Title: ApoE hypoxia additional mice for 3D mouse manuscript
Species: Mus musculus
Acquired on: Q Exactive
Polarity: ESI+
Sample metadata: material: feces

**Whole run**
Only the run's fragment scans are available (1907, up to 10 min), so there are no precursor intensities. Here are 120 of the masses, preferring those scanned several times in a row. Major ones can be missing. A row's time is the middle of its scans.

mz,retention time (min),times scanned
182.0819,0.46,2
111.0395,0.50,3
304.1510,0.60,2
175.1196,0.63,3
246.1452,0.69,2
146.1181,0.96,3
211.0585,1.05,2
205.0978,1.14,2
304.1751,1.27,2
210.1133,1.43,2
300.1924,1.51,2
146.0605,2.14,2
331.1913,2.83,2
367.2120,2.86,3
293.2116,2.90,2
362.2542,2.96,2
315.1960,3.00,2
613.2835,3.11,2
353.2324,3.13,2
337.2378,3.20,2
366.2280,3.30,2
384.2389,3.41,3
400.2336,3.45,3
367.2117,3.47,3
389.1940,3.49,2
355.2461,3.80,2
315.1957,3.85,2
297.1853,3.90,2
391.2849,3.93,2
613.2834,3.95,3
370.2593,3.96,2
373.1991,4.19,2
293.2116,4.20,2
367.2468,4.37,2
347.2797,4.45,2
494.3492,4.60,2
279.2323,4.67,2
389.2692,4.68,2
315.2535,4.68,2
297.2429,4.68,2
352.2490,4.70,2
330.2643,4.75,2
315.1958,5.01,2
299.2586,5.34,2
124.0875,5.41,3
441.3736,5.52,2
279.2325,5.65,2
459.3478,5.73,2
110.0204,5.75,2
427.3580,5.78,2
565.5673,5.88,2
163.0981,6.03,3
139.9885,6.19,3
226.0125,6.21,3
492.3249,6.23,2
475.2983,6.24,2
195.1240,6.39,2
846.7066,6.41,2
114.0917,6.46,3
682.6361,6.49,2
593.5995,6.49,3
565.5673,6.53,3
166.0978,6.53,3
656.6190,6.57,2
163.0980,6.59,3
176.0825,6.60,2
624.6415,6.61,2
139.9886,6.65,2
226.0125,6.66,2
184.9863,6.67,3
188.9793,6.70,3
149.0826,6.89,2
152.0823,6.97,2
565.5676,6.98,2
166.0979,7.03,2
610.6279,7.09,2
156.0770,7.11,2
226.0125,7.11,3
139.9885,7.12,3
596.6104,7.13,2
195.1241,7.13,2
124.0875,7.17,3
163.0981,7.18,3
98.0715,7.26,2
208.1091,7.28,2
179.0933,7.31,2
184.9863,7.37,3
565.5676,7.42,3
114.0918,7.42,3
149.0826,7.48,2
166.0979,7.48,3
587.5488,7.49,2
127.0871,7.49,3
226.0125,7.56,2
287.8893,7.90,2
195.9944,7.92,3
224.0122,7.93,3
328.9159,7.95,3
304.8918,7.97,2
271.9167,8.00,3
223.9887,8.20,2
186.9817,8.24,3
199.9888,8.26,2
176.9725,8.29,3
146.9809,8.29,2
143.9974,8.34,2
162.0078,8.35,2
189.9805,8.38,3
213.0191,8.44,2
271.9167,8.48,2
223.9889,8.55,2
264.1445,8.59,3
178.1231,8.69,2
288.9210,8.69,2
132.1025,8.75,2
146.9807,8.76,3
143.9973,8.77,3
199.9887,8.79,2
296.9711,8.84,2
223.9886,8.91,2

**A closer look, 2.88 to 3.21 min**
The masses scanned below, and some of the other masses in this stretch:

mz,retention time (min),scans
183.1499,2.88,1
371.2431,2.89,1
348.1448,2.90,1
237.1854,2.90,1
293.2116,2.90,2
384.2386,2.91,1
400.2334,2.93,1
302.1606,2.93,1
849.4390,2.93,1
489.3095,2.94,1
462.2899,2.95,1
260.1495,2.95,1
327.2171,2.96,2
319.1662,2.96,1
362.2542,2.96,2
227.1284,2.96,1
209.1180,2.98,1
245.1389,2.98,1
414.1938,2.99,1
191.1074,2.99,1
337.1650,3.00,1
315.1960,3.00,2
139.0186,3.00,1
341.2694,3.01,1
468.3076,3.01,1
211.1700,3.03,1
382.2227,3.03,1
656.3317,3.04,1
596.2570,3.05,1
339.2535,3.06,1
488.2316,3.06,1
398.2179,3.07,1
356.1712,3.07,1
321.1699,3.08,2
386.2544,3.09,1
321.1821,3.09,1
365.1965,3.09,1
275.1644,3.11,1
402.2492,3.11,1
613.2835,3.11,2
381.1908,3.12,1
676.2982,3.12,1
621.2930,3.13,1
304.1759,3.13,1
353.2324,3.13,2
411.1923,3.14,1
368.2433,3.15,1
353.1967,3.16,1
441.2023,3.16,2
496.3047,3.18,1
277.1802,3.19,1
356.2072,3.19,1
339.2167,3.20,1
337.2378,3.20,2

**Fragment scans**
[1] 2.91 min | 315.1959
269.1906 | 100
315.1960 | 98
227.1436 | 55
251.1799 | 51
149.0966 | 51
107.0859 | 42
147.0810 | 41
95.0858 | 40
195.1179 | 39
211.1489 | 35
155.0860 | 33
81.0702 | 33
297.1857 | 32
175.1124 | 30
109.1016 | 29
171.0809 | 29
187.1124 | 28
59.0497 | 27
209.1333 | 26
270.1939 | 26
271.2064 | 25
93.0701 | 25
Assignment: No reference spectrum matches. No formula scored well. Losses from the precursor: H2O to 297.1857, CO2 to 271.2064, CH2O2 to 269.1906, CH2O2 + H2O to 251.1799. Low-mass fragments fit 155.0860 C12H11+, 149.0966 C10H13O+, 109.1016 C8H13+, 107.0859 C8H11+, 95.0858 C7H11+, 93.0701 C7H9+, 81.0702 C6H9+, 59.0497 C3H7O+.

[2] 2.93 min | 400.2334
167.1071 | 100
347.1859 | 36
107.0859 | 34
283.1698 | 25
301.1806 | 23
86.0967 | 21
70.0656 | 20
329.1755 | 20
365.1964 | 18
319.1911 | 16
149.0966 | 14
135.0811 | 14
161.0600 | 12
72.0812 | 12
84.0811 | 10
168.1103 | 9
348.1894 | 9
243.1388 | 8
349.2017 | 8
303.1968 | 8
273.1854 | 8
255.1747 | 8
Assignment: Composition C20H34NO7+; not identified further.
Peak formulas, by exact mass:
- 107.0859 C8H11+
- 135.0811 C9H11O+
- 149.0966 C10H13O+
- 161.0600 C10H9O2+
- 167.1071 C10H15O2+
- 255.1747 C18H23O+
- 273.1854 C18H25O2+
- 283.1698 C19H23O2+
- 301.1806 C19H25O3+
- 303.1968 C19H27O3+
- 319.1911 C19H27O4+
- 329.1755 C20H25O4+
- 347.1859 C20H27O5+ (2 H2O + NH3 lost)
- 365.1964 C20H29O6+ (H2O + NH3 lost)

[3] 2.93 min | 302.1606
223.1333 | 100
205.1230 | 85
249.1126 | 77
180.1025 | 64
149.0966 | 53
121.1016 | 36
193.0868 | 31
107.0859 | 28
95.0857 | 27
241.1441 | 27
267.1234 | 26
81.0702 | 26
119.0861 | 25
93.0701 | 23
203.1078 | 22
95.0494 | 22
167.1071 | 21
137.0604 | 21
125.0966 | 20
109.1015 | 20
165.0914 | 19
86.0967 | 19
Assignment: Composition C14H24NO6+; not identified further.
Peak formulas, by exact mass:
- 81.0702 C6H9+
- 93.0701 C7H9+
- 95.0494 C6H7O+
- 95.0857 C7H11+
- 107.0859 C8H11+
- 109.1015 C8H13+
- 119.0861 C9H11+
- 125.0966 C8H13O+
- 137.0604 C8H9O2+
- 149.0966 C10H13O+
- 165.0914 C10H13O2+
- 167.1071 C10H15O2+
- 180.1025 C10H14NO2+
- 193.0868 C11H13O3+
- 203.1078 C13H15O2+
- 205.1230 C13H17O2+
- 223.1333 C13H19O3+ (CH5NO3 lost)
- 241.1441 C13H21O4+ (CH3NO2 lost)
- 249.1126 C14H17O4+ (2 H2O + NH3 lost)
- 267.1234 C14H19O5+ (H2O + NH3 lost)

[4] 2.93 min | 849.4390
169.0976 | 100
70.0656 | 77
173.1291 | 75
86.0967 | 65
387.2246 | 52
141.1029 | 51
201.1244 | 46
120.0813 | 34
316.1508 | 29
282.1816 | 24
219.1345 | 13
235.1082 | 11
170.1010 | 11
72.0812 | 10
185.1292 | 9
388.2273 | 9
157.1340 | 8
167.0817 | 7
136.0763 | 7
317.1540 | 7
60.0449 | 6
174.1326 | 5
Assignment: Composition C39H61N8O13+; not identified further. Likely class: Polypeptides.
Peak formulas, by exact mass:
- 60.0449 C2H6NO+
- 70.0656 C4H8N+
- 72.0812 C4H10N+
- 86.0967 C5H12N+
- 120.0813 C8H10N+
- 136.0763 C8H10NO+
- 141.1029 C7H13N2O+
- 157.1340 C8H17N2O+
- 167.0817 C8H11N2O2+
- 169.0976 C8H13N2O2+
- 173.1291 C8H17N2O2+
- 185.1292 C9H17N2O2+
- 201.1244 C9H17N2O3+
- 219.1345 C9H19N2O4+
- 235.1082 C12H15N2O3+
- 282.1816 C14H24N3O3+
- 316.1508 C13H22N3O6+

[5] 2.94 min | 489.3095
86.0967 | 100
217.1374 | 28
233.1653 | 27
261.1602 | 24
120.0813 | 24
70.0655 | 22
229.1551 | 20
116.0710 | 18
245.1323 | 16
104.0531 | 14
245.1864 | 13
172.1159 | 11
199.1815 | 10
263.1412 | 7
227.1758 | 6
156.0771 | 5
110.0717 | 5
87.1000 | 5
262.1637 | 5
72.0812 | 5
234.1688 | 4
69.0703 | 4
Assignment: Tentative composition C26H41N4O5+. Likely class: Polypeptides. This scan alone may not settle the call.
Peak formulas, by exact mass:
- 70.0655 C4H8N+
- 72.0812 C4H10N+
- 86.0967 C5H12N+
- 110.0717 C5H8N3+
- 116.0710 C5H10NO2+
- 120.0813 C8H10N+
- 156.0771 C6H10N3O2+
- 199.1815 C11H23N2O+
- 227.1758 C12H23N2O2+
- 229.1551 C11H21N2O3+
- 233.1653 C14H21N2O+
- 245.1323 C19H17+
- 245.1864 C12H25N2O3+
- 261.1602 C15H21N2O2+

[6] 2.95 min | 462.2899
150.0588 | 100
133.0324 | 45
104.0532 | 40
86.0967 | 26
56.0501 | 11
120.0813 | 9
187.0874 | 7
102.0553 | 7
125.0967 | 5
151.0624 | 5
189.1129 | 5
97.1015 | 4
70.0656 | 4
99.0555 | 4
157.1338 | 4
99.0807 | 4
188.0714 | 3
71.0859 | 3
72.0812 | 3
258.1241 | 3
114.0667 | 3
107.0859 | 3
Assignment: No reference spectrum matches. Candidate ion formulas, none certain: C23H44NO6S+ 0.21. Low-mass fragments fit 125.0967 C8H13O+, 120.0813 C8H10N+, 102.0553 C4H8NO2+, 86.0967 C5H12N+, 56.0501 C3H6N+. Often a marker: 86.0967 (leucine or isoleucine immonium); isomers are possible.

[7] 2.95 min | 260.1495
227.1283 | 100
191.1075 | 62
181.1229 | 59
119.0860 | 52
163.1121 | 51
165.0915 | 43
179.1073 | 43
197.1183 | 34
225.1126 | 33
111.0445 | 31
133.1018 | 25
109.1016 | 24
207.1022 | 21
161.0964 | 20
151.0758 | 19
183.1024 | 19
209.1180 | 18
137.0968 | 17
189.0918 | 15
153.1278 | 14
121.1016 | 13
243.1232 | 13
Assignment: Composition C12H22NO5+; not identified further.
Peak formulas, by exact mass:
- 109.1016 C8H13+
- 111.0445 C6H7O2+
- 119.0860 C9H11+
- 133.1018 C10H13+
- 137.0968 C9H13O+
- 151.0758 C9H11O2+
- 153.1278 C10H17O+
- 161.0964 C11H13O+
- 163.1121 C11H15O+
- 165.0915 C10H13O2+
- 179.1073 C11H15O2+
- 181.1229 C11H17O2+ (CH5NO3 lost)
- 183.1024 C10H15O3+ (C2H7NO2 lost)
- 189.0918 C12H13O2+
- 197.1183 C11H17O3+ (CH5NO2 lost)
- 207.1022 C12H15O3+ (2 H2O + NH3 lost)
- 225.1126 C12H17O4+ (H2O + NH3 lost)
- 243.1232 C12H19O5+ (NH3 lost)

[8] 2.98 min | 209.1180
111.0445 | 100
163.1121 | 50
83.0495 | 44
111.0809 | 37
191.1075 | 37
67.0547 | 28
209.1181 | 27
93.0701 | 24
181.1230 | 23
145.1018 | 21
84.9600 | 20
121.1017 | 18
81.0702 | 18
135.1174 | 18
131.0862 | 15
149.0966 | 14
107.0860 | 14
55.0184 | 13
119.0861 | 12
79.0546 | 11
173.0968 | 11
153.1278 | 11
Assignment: Composition C12H17O3+; not identified further.
Peak formulas, by exact mass:
- 55.0184 C3H3O+
- 67.0547 C5H7+
- 79.0546 C6H7+
- 81.0702 C6H9+
- 83.0495 C5H7O+
- 93.0701 C7H9+
- 107.0860 C8H11+
- 111.0445 C6H7O2+ (C6H10O lost)
- 111.0809 C7H11O+ (C5H6O2 lost)
- 119.0861 C9H11+ (C3H6O3 lost)
- 131.0862 C10H11+ (C2H6O3 lost)
- 135.1174 C10H15+ (C2H2O3 lost)
- 145.1018 C11H13+ (CH2O2 + H2O lost)
- 149.0966 C10H13O+ (C2H4O2 lost)
- 153.1278 C10H17O+ (C2O2 lost)
- 163.1121 C11H15O+ (CH2O2 lost)
- 173.0968 C12H13O+ (2 H2O lost)
- 181.1230 C11H17O2+ (CO lost)
- 191.1075 C12H15O2+ (H2O lost)
- 209.1181 C12H17O3+ (precursor)

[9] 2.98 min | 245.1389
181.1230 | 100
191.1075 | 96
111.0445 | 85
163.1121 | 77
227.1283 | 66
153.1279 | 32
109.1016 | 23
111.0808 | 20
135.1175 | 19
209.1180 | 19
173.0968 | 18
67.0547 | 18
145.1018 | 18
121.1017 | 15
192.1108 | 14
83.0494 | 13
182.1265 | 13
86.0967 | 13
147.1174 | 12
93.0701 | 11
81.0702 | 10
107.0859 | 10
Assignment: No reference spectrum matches. No formula scored well. Losses from the precursor: H2O to 227.1283, 2 H2O to 209.1180, 3 H2O to 191.1075, CH2O2 + H2O to 181.1230. Low-mass fragments fit 153.1279 C10H17O+, 135.1175 C10H15+, 111.0808 C7H11O+, 111.0445 C6H7O2+, 109.1016 C8H13+, 107.0859 C8H11+, 93.0701 C7H9+, 86.0967 C5H12N+, 83.0494 C5H7O+, 81.0702 C6H9+, 67.0547 C5H7+.

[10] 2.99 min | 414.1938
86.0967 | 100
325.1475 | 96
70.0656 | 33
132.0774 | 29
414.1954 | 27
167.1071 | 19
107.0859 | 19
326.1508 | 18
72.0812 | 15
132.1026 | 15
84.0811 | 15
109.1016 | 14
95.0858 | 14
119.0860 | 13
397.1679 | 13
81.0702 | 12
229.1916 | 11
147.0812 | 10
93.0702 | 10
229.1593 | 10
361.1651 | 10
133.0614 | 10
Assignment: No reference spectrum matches. No formula scored well. Losses from the precursor: NH3 to 397.1679. Low-mass fragments fit 132.1026 C6H14NO2+, 119.0860 C9H11+, 109.1016 C8H13+, 107.0859 C8H11+, 95.0858 C7H11+, 93.0702 C7H9+, 86.0967 C5H12N+, 84.0811 C5H10N+, 81.0702 C6H9+, 72.0812 C4H10N+, 70.0656 C4H8N+. Often a marker: 86.0967 (leucine or isoleucine immonium), 70.0656 (proline immonium); isomers are possible.

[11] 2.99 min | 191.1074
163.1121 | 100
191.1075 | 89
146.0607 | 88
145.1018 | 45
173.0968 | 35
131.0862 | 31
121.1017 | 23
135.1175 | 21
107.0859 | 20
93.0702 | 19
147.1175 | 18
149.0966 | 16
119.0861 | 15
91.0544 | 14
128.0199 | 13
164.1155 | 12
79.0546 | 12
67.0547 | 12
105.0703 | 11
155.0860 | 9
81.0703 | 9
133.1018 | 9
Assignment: Composition C12H15O2+; not identified further.
Peak formulas, by exact mass:
- 67.0547 C5H7+
- 79.0546 C6H7+
- 81.0703 C6H9+
- 91.0544 C7H7+
- 93.0702 C7H9+ (C5H6O2 lost)
- 105.0703 C8H9+ (C4H6O2 lost)
- 107.0859 C8H11+ (C4H4O2 lost)
- 119.0861 C9H11+ (C3H4O2 lost)
- 131.0862 C10H11+ (C2H4O2 lost)
- 133.1018 C10H13+ (C2H2O2 lost)
- 135.1175 C10H15+ (C2O2 lost)
- 145.1018 C11H13+ (CH2O2 lost)
- 147.1175 C11H15+ (CO2 lost)
- 149.0966 C10H13O+ (C2H2O lost)
- 155.0860 C12H11+ (2 H2O lost)
- 163.1121 C11H15O+ (CO lost)
- 173.0968 C12H13O+ (H2O lost)
- 191.1075 C12H15O2+ (precursor)

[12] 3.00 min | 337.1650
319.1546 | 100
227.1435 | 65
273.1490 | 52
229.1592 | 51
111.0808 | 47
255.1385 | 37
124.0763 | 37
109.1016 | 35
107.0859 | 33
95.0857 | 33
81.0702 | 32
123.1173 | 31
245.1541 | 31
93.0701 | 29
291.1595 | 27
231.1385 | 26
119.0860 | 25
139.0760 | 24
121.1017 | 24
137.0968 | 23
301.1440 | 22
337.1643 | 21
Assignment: C18H25O6+; most likely C18H24O6 as [M+H]+. No structure assigned.
Peak formulas, by exact mass:
- 81.0702 C6H9+
- 93.0701 C7H9+
- 95.0857 C7H11+
- 107.0859 C8H11+
- 109.1016 C8H13+
- 111.0808 C7H11O+
- 119.0860 C9H11+
- 123.1173 C9H15+
- 137.0968 C9H13O+
- 139.0760 C8H11O2+
- 227.1435 C16H19O+
- 229.1592 C16H21O+
- 231.1385 C15H19O2+
- 245.1541 C16H21O2+ (C2H4O4 lost)
- 255.1385 C17H19O2+
- 273.1490 C17H21O3+ (CH2O2 + H2O lost)
- 291.1595 C17H23O4+ (CH2O2 lost)
- 301.1440 C18H21O4+ (2 H2O lost)
- 319.1546 C18H23O5+ (H2O lost)
- 337.1643 C18H25O6+ (precursor)

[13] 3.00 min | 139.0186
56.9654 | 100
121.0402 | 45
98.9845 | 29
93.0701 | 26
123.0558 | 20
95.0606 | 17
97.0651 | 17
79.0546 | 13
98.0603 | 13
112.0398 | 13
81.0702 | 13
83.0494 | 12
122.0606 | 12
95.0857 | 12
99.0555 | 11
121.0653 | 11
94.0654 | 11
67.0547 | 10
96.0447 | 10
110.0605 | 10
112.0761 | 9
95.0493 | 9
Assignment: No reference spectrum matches. No formula scored well.

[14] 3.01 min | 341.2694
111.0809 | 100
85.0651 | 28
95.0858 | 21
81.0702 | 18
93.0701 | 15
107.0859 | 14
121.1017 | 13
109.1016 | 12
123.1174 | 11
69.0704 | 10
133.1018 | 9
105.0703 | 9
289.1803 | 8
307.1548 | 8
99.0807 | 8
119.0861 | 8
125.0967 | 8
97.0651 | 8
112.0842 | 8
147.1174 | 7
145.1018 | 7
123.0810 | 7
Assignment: C20H37O4+; most likely C20H36O4 as [M+H]+. No structure assigned.
Peak formulas, by exact mass:
- 69.0704 C5H9+
- 81.0702 C6H9+
- 85.0651 C5H9O+
- 93.0701 C7H9+
- 95.0858 C7H11+
- 97.0651 C6H9O+
- 99.0807 C6H11O+
- 105.0703 C8H9+
- 107.0859 C8H11+
- 109.1016 C8H13+
- 111.0809 C7H11O+
- 119.0861 C9H11+
- 123.0810 C8H11O+
- 123.1174 C9H15+
- 125.0967 C8H13O+
- 133.1018 C10H13+
- 145.1018 C11H13+
- 147.1174 C11H15+

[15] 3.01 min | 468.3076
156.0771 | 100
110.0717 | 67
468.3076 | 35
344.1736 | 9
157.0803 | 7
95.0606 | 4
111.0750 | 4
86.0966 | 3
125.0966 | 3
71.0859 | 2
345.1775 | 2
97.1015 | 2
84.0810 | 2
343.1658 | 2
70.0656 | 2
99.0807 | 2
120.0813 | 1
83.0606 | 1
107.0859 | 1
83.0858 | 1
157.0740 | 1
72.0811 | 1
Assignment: C24H42N3O6+; most likely C24H41N3O6 as [M+H]+. No structure assigned. Likely class: Carboxylic acids and derivatives.
Peak formulas, by exact mass:
- 110.0717 C5H8N3+
- 156.0771 C6H10N3O2+
- 468.3076 C24H42N3O6+ (precursor)

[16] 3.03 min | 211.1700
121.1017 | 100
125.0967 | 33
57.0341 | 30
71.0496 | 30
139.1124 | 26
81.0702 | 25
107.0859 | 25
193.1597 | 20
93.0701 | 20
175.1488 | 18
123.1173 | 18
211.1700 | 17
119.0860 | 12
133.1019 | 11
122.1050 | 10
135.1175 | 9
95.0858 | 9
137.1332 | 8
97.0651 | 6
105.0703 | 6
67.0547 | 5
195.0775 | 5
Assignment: C13H23O2+; most likely C13H22O2 as [M+H]+. No structure assigned.
Peak formulas, by exact mass:
- 57.0341 C3H5O+
- 67.0547 C5H7+
- 71.0496 C4H7O+
- 81.0702 C6H9+
- 93.0701 C7H9+
- 95.0858 C7H11+
- 97.0651 C6H9O+
- 105.0703 C8H9+
- 107.0859 C8H11+
- 123.1173 C9H15+ (C4H8O2 lost)
- 125.0967 C8H13O+ (C5H10O lost)
- 133.1019 C10H13+
- 135.1175 C10H15+ (C3H8O2 lost)
- 137.1332 C10H17+ (C3H6O2 lost)
- 139.1124 C9H15O+ (C4H8O lost)
- 175.1488 C13H19+ (2 H2O lost)
- 193.1597 C13H21O+ (H2O lost)
- 211.1700 C13H23O2+ (precursor)

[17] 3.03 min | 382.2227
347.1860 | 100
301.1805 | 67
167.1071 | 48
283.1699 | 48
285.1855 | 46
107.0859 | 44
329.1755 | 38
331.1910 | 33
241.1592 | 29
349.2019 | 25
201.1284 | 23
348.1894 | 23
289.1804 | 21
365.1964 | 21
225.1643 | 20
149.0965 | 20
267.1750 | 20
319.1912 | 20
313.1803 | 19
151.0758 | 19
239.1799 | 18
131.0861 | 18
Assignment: C20H32NO6+; most likely C20H28O6 as [M+NH4]+. No structure assigned.
Peak formulas, by exact mass:
- 107.0859 C8H11+
- 131.0861 C10H11+
- 149.0965 C10H13O+
- 151.0758 C9H11O2+
- 167.1071 C10H15O2+
- 201.1284 C14H17O+
- 225.1643 C17H21+
- 239.1799 C18H23+
- 241.1592 C17H21O+
- 267.1750 C19H23O+
- 283.1699 C19H23O2+
- 285.1855 C19H25O2+
- 289.1804 C18H25O3+ (C2H7NO3 lost)
- 301.1805 C19H25O3+
- 319.1912 C19H27O4+ (CH5NO2 lost)
- 329.1755 C20H25O4+ (2 H2O + NH3 lost)
- 347.1860 C20H27O5+ (H2O + NH3 lost)
- 365.1964 C20H29O6+ (NH3 lost)

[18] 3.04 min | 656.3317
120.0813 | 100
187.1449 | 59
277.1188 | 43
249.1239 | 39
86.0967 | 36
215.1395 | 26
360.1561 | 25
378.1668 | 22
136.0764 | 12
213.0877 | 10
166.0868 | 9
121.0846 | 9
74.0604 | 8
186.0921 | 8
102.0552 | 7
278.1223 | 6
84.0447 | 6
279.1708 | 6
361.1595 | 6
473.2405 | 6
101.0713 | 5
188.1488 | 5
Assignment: C33H46N5O9+; most likely C33H45N5O9 as [M+H]+. No structure assigned. Likely class: Carboxylic acids and derivatives.
Ranked candidates for C33H45N5O9 [M+H]+:
- 0.07 CCC(C)C(NC(=O)C(NC(=O)C(CCC(=O)O)NC(=O)C(N)Cc1ccccc1)C(C)O)C(=O)NC(Cc1ccccc1)C(=O)O (in silico)
- 0.06 CC(C)CC(NC(=O)C(NC(=O)C(CCC(=O)O)NC(=O)C(N)Cc1ccccc1)C(C)O)C(=O)NC(Cc1ccccc1)C(=O)O (in silico)
- 0.87 other
Peak formulas, by exact mass:
- 74.0604 C3H8NO+
- 84.0447 C4H6NO+
- 86.0967 C5H12N+
- 101.0713 C4H9N2O+
- 102.0552 C4H8NO2+
- 120.0813 C8H10N+
- 136.0764 C8H10NO+
- 166.0868 C9H12NO2+
- 186.0921 C12H12NO+
- 187.1449 C9H19N2O2+
- 213.0877 C9H13N2O4+
- 215.1395 C10H19N2O3+
- 249.1239 C13H17N2O3+
- 277.1188 C14H17N2O4+
- 279.1708 C15H23N2O3+
- 360.1561 C18H22N3O5+
- 378.1668 C18H24N3O6+
- 473.2405 C24H33N4O6+

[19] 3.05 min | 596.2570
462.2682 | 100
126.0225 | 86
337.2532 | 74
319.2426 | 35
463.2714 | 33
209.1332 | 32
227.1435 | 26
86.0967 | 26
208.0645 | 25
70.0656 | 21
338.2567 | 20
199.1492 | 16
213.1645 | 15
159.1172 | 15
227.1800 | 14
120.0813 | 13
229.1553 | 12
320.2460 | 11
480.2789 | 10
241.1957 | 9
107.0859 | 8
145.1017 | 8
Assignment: Composition C26H46NO10S2+; not identified further. Likely class: Steroids and steroid derivatives.
Peak formulas, by exact mass:
- 70.0656 C4H8N+
- 86.0967 C5H12N+
- 107.0859 C8H11+
- 120.0813 C8H10N+
- 126.0225 C2H8NO3S+
- 145.1017 C11H13+
- 159.1172 C12H15+
- 199.1492 C15H19+
- 208.0645 C7H14NO4S+
- 209.1332 C16H17+
- 213.1645 C16H21+
- 227.1435 C16H19O+
- 227.1800 C17H23+
- 241.1957 C18H25+
- 319.2426 C24H31+
- 337.2532 C24H33O+

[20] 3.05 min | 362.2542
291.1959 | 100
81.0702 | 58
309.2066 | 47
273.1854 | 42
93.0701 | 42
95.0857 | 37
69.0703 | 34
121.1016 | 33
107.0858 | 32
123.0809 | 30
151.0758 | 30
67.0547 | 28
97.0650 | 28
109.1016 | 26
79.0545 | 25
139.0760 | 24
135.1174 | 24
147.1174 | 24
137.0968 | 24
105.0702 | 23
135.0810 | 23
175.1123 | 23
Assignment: C18H36NO6+; most likely C18H32O6 as [M+NH4]+. No structure assigned.
Ranked candidates for C18H32O6 [M+NH4]+:
- 0.13 delta14-10-PhytoF, CCC(O)C=CC1OC(C(O)CCCCCCCC(=O)O)CC1O
- 0.09 delta14-9-PhytoF, CCC(O)C=CC(O)C1CC(O)C(CCCCCCCC(=O)O)O1
- 0.04 delta10-13-PhytoF, CCC1OC(C(O)C=CC(O)CCCCCCCC(=O)O)CC1O
- 0.04 FA 18:2+4O, CCC(O)C1CC(O)C(C=CC(O)CCCCCCCC(=O)O)O1
- 0.70 other
Peak formulas, by exact mass:
- 67.0547 C5H7+
- 69.0703 C5H9+
- 79.0545 C6H7+
- 81.0702 C6H9+
- 93.0701 C7H9+
- 95.0857 C7H11+
- 97.0650 C6H9O+
- 105.0702 C8H9+
- 107.0858 C8H11+
- 109.1016 C8H13+
- 123.0809 C8H11O+
- 135.0810 C9H11O+
- 135.1174 C10H15+
- 137.0968 C9H13O+
- 139.0760 C8H11O2+
- 147.1174 C11H15+
- 151.0758 C9H11O2+
- 175.1123 C12H15O+
- 273.1854 C18H25O2+
- 291.1959 C18H27O3+
- 309.2066 C18H29O4+ (2 H2O + NH3 lost)

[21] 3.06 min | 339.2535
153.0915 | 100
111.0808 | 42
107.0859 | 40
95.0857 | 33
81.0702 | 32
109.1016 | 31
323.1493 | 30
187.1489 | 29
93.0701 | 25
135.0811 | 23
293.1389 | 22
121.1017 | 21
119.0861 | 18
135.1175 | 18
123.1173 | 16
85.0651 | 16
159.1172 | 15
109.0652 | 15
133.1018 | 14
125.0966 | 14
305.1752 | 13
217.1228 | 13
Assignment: Composition C20H35O4+; not identified further.
Peak formulas, by exact mass:
- 81.0702 C6H9+
- 85.0651 C5H9O+
- 93.0701 C7H9+
- 95.0857 C7H11+
- 107.0859 C8H11+
- 109.0652 C7H9O+
- 109.1016 C8H13+
- 111.0808 C7H11O+
- 119.0861 C9H11+
- 123.1173 C9H15+
- 125.0966 C8H13O+
- 133.1018 C10H13+
- 135.0811 C9H11O+
- 135.1175 C10H15+
- 153.0915 C9H13O2+
- 159.1172 C12H15+

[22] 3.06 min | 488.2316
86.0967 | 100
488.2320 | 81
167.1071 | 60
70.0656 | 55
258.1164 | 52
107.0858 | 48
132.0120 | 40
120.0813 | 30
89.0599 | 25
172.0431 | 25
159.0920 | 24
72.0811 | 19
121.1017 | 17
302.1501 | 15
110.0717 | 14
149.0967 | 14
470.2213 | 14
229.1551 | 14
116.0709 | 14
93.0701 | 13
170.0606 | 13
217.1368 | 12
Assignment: Tentative composition C23H38NO8S+.
Peak formulas, by exact mass:
- 70.0656 C4H8N+
- 72.0811 C4H10N+
- 86.0967 C5H12N+
- 89.0599 C4H9O2+
- 93.0701 C7H9+
- 107.0858 C8H11+
- 116.0709 C5H10NO2+
- 120.0813 C8H10N+
- 132.0120 C4H6NO2S+
- 149.0967 C10H13O+
- 167.1071 C10H15O2+
- 170.0606 C11H8NO+
- 172.0431 C7H10NO2S+
- 258.1164 C12H20NO3S+
- 470.2213 C23H36NO7S+ (H2O lost)
- 488.2320 C23H38NO8S+ (precursor)

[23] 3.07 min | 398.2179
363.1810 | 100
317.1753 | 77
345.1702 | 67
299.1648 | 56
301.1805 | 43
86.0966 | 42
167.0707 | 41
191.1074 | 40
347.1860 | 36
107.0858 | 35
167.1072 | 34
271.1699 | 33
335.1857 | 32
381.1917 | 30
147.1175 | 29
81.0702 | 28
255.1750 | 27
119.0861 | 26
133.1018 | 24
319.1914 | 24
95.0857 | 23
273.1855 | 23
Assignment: Composition C20H32NO7+; not identified further.
Peak formulas, by exact mass:
- 81.0702 C6H9+
- 95.0857 C7H11+
- 107.0858 C8H11+
- 119.0861 C9H11+
- 133.1018 C10H13+
- 147.1175 C11H15+
- 167.0707 C9H11O3+
- 167.1072 C10H15O2+
- 191.1074 C12H15O2+
- 255.1750 C18H23O+
- 271.1699 C18H23O2+
- 273.1855 C18H25O2+
- 299.1648 C19H23O3+
- 301.1805 C19H25O3+
- 317.1753 C19H25O4+
- 319.1914 C19H27O4+ (CH5NO3 lost)
- 335.1857 C19H27O5+ (CH5NO2 lost)
- 345.1702 C20H25O5+ (2 H2O + NH3 lost)
- 363.1810 C20H27O6+ (H2O + NH3 lost)
- 381.1917 C20H29O7+ (NH3 lost)

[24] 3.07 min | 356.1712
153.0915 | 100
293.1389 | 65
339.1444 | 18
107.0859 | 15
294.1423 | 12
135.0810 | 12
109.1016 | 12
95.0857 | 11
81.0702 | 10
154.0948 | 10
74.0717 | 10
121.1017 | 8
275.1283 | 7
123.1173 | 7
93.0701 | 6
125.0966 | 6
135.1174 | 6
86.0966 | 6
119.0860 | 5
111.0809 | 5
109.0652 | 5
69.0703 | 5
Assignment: C17H26NO7+; most likely C17H22O7 as [M+NH4]+. No structure assigned.
Peak formulas, by exact mass:
- 69.0703 C5H9+
- 81.0702 C6H9+
- 93.0701 C7H9+
- 95.0857 C7H11+
- 107.0859 C8H11+
- 109.0652 C7H9O+
- 109.1016 C8H13+
- 111.0809 C7H11O+
- 119.0860 C9H11+
- 123.1173 C9H15+
- 125.0966 C8H13O+
- 135.0810 C9H11O+
- 135.1174 C10H15+
- 153.0915 C9H13O2+
- 275.1283 C16H19O4+
- 293.1389 C16H21O5+ (CH5NO2 lost)
- 339.1444 C17H23O7+ (NH3 lost)

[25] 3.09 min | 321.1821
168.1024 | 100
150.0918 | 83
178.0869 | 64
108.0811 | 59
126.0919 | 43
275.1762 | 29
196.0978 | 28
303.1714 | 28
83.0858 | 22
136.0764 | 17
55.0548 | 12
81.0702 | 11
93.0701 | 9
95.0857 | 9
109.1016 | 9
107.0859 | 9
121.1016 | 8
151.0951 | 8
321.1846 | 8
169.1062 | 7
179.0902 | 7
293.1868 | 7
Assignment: C17H25N2O4+; most likely C17H24N2O4 as [M+H]+. No structure assigned.
Peak formulas, by exact mass:
- 55.0548 C4H7+
- 81.0702 C6H9+
- 83.0858 C6H11+
- 93.0701 C7H9+
- 95.0857 C7H11+
- 107.0859 C8H11+
- 108.0811 C7H10N+
- 109.1016 C8H13+
- 126.0919 C7H12NO+
- 136.0764 C8H10NO+
- 150.0918 C9H12NO+
- 168.1024 C9H14NO2+
- 178.0869 C10H12NO2+
- 196.0978 C10H14NO3+
- 275.1762 C16H23N2O2+ (CH2O2 lost)
- 293.1868 C16H25N2O3+ (CO lost)
- 303.1714 C17H23N2O3+ (H2O lost)
- 321.1846 C17H25N2O4+ (precursor)

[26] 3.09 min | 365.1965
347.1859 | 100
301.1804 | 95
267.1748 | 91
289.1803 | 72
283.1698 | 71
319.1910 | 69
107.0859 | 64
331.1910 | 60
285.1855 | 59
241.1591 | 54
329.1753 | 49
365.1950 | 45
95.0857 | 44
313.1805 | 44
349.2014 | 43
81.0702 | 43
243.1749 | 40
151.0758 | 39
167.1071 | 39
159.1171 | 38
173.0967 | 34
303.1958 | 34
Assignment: Elutes with scan 17, and together they fit one molecule, C20H28O6, as [M+NH4]+ there and [M+H]+ here. So this ion is probably C20H29O6+.
Peak formulas, by exact mass:
- 81.0702 C6H9+
- 95.0857 C7H11+
- 107.0859 C8H11+
- 151.0758 C9H11O2+
- 159.1171 C12H15+
- 167.1071 C10H15O2+
- 173.0967 C12H13O+
- 241.1591 C17H21O+
- 243.1749 C17H23O+
- 267.1748 C19H23O+
- 283.1698 C19H23O2+
- 285.1855 C19H25O2+ (CH4O4 lost)
- 289.1803 C18H25O3+ (C2H4O3 lost)
- 301.1804 C19H25O3+ (CH2O2 + H2O lost)
- 303.1958 C19H27O3+ (CH2O3 lost)
- 319.1910 C19H27O4+ (CH2O2 lost)
- 329.1753 C20H25O4+ (2 H2O lost)
- 347.1859 C20H27O5+ (H2O lost)
- 365.1950 C20H29O6+ (precursor)

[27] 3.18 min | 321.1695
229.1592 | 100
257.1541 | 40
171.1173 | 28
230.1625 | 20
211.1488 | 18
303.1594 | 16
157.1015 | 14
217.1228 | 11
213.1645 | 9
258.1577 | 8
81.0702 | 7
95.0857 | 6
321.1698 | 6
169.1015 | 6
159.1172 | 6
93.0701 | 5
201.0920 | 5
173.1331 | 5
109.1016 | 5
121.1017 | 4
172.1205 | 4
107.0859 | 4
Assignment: Composition C18H25O5+; not identified further.
Peak formulas, by exact mass:
- 81.0702 C6H9+
- 93.0701 C7H9+
- 95.0857 C7H11+
- 107.0859 C8H11+
- 109.1016 C8H13+
- 157.1015 C12H13+
- 159.1172 C12H15+
- 169.1015 C13H13+
- 171.1173 C13H15+
- 173.1331 C13H17+
- 201.0920 C13H13O2+
- 211.1488 C16H19+
- 213.1645 C16H21+
- 217.1228 C14H17O2+
- 229.1592 C16H21O+ (C2H4O4 lost)
- 257.1541 C17H21O2+ (CH2O2 + H2O lost)
- 303.1594 C18H23O4+ (H2O lost)
- 321.1698 C18H25O5+ (precursor)

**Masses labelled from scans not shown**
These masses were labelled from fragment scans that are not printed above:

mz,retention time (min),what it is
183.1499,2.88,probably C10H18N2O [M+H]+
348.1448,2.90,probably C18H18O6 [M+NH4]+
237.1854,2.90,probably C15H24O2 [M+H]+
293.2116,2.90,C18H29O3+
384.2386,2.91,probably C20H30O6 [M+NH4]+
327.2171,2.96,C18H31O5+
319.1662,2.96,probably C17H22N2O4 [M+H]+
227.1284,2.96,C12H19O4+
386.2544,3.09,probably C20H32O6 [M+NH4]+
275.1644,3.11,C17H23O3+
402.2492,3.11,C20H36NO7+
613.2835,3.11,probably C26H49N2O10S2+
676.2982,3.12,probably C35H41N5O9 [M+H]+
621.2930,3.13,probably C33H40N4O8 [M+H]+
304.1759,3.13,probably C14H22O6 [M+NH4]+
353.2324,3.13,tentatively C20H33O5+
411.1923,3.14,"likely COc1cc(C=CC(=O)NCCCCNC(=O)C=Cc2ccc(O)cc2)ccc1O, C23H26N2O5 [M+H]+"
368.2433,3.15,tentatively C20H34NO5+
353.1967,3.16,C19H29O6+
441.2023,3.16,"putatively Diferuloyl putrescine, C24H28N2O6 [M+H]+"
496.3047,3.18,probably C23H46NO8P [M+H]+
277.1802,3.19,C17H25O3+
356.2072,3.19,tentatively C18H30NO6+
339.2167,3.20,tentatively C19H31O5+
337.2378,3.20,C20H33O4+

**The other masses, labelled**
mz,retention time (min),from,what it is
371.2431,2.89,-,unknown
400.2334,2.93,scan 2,C20H34NO7+
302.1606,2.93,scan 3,C14H24NO6+
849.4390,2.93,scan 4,C39H61N8O13+
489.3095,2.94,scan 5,tentatively C26H41N4O5+
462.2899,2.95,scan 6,unknown
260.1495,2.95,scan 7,C12H22NO5+
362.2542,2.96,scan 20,probably C18H32O6 [M+NH4]+
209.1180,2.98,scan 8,C12H17O3+
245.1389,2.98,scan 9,unknown
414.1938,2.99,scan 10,unknown
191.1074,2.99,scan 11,C12H15O2+
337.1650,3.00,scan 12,probably C18H24O6 [M+H]+
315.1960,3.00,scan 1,unknown
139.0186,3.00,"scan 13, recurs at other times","unknown (perhaps background, or a peak's tail)"
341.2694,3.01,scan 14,probably C20H36O4 [M+H]+
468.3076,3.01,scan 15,probably C24H41N3O6 [M+H]+
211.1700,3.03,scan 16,probably C13H22O2 [M+H]+
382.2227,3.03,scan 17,probably C20H28O6 [M+NH4]+
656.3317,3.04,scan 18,probably C33H45N5O9 [M+H]+
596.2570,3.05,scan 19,C26H46NO10S2+
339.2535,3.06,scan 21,C20H35O4+
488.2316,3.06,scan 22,tentatively C23H38NO8S+
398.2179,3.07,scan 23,C20H32NO7+
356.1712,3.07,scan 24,probably C17H22O7 [M+NH4]+
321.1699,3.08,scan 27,C18H25O5+
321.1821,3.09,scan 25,probably C17H24N2O4 [M+H]+
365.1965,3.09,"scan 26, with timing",probably [M+H]+ of the molecule that gives 382.2227 (C20H28O6)
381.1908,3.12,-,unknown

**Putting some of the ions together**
- At 3.03 min, 2 masses probably come from one molecule, C20H28O6: 382.2227 [M+NH4]+ and 365.1965 [M+H]+.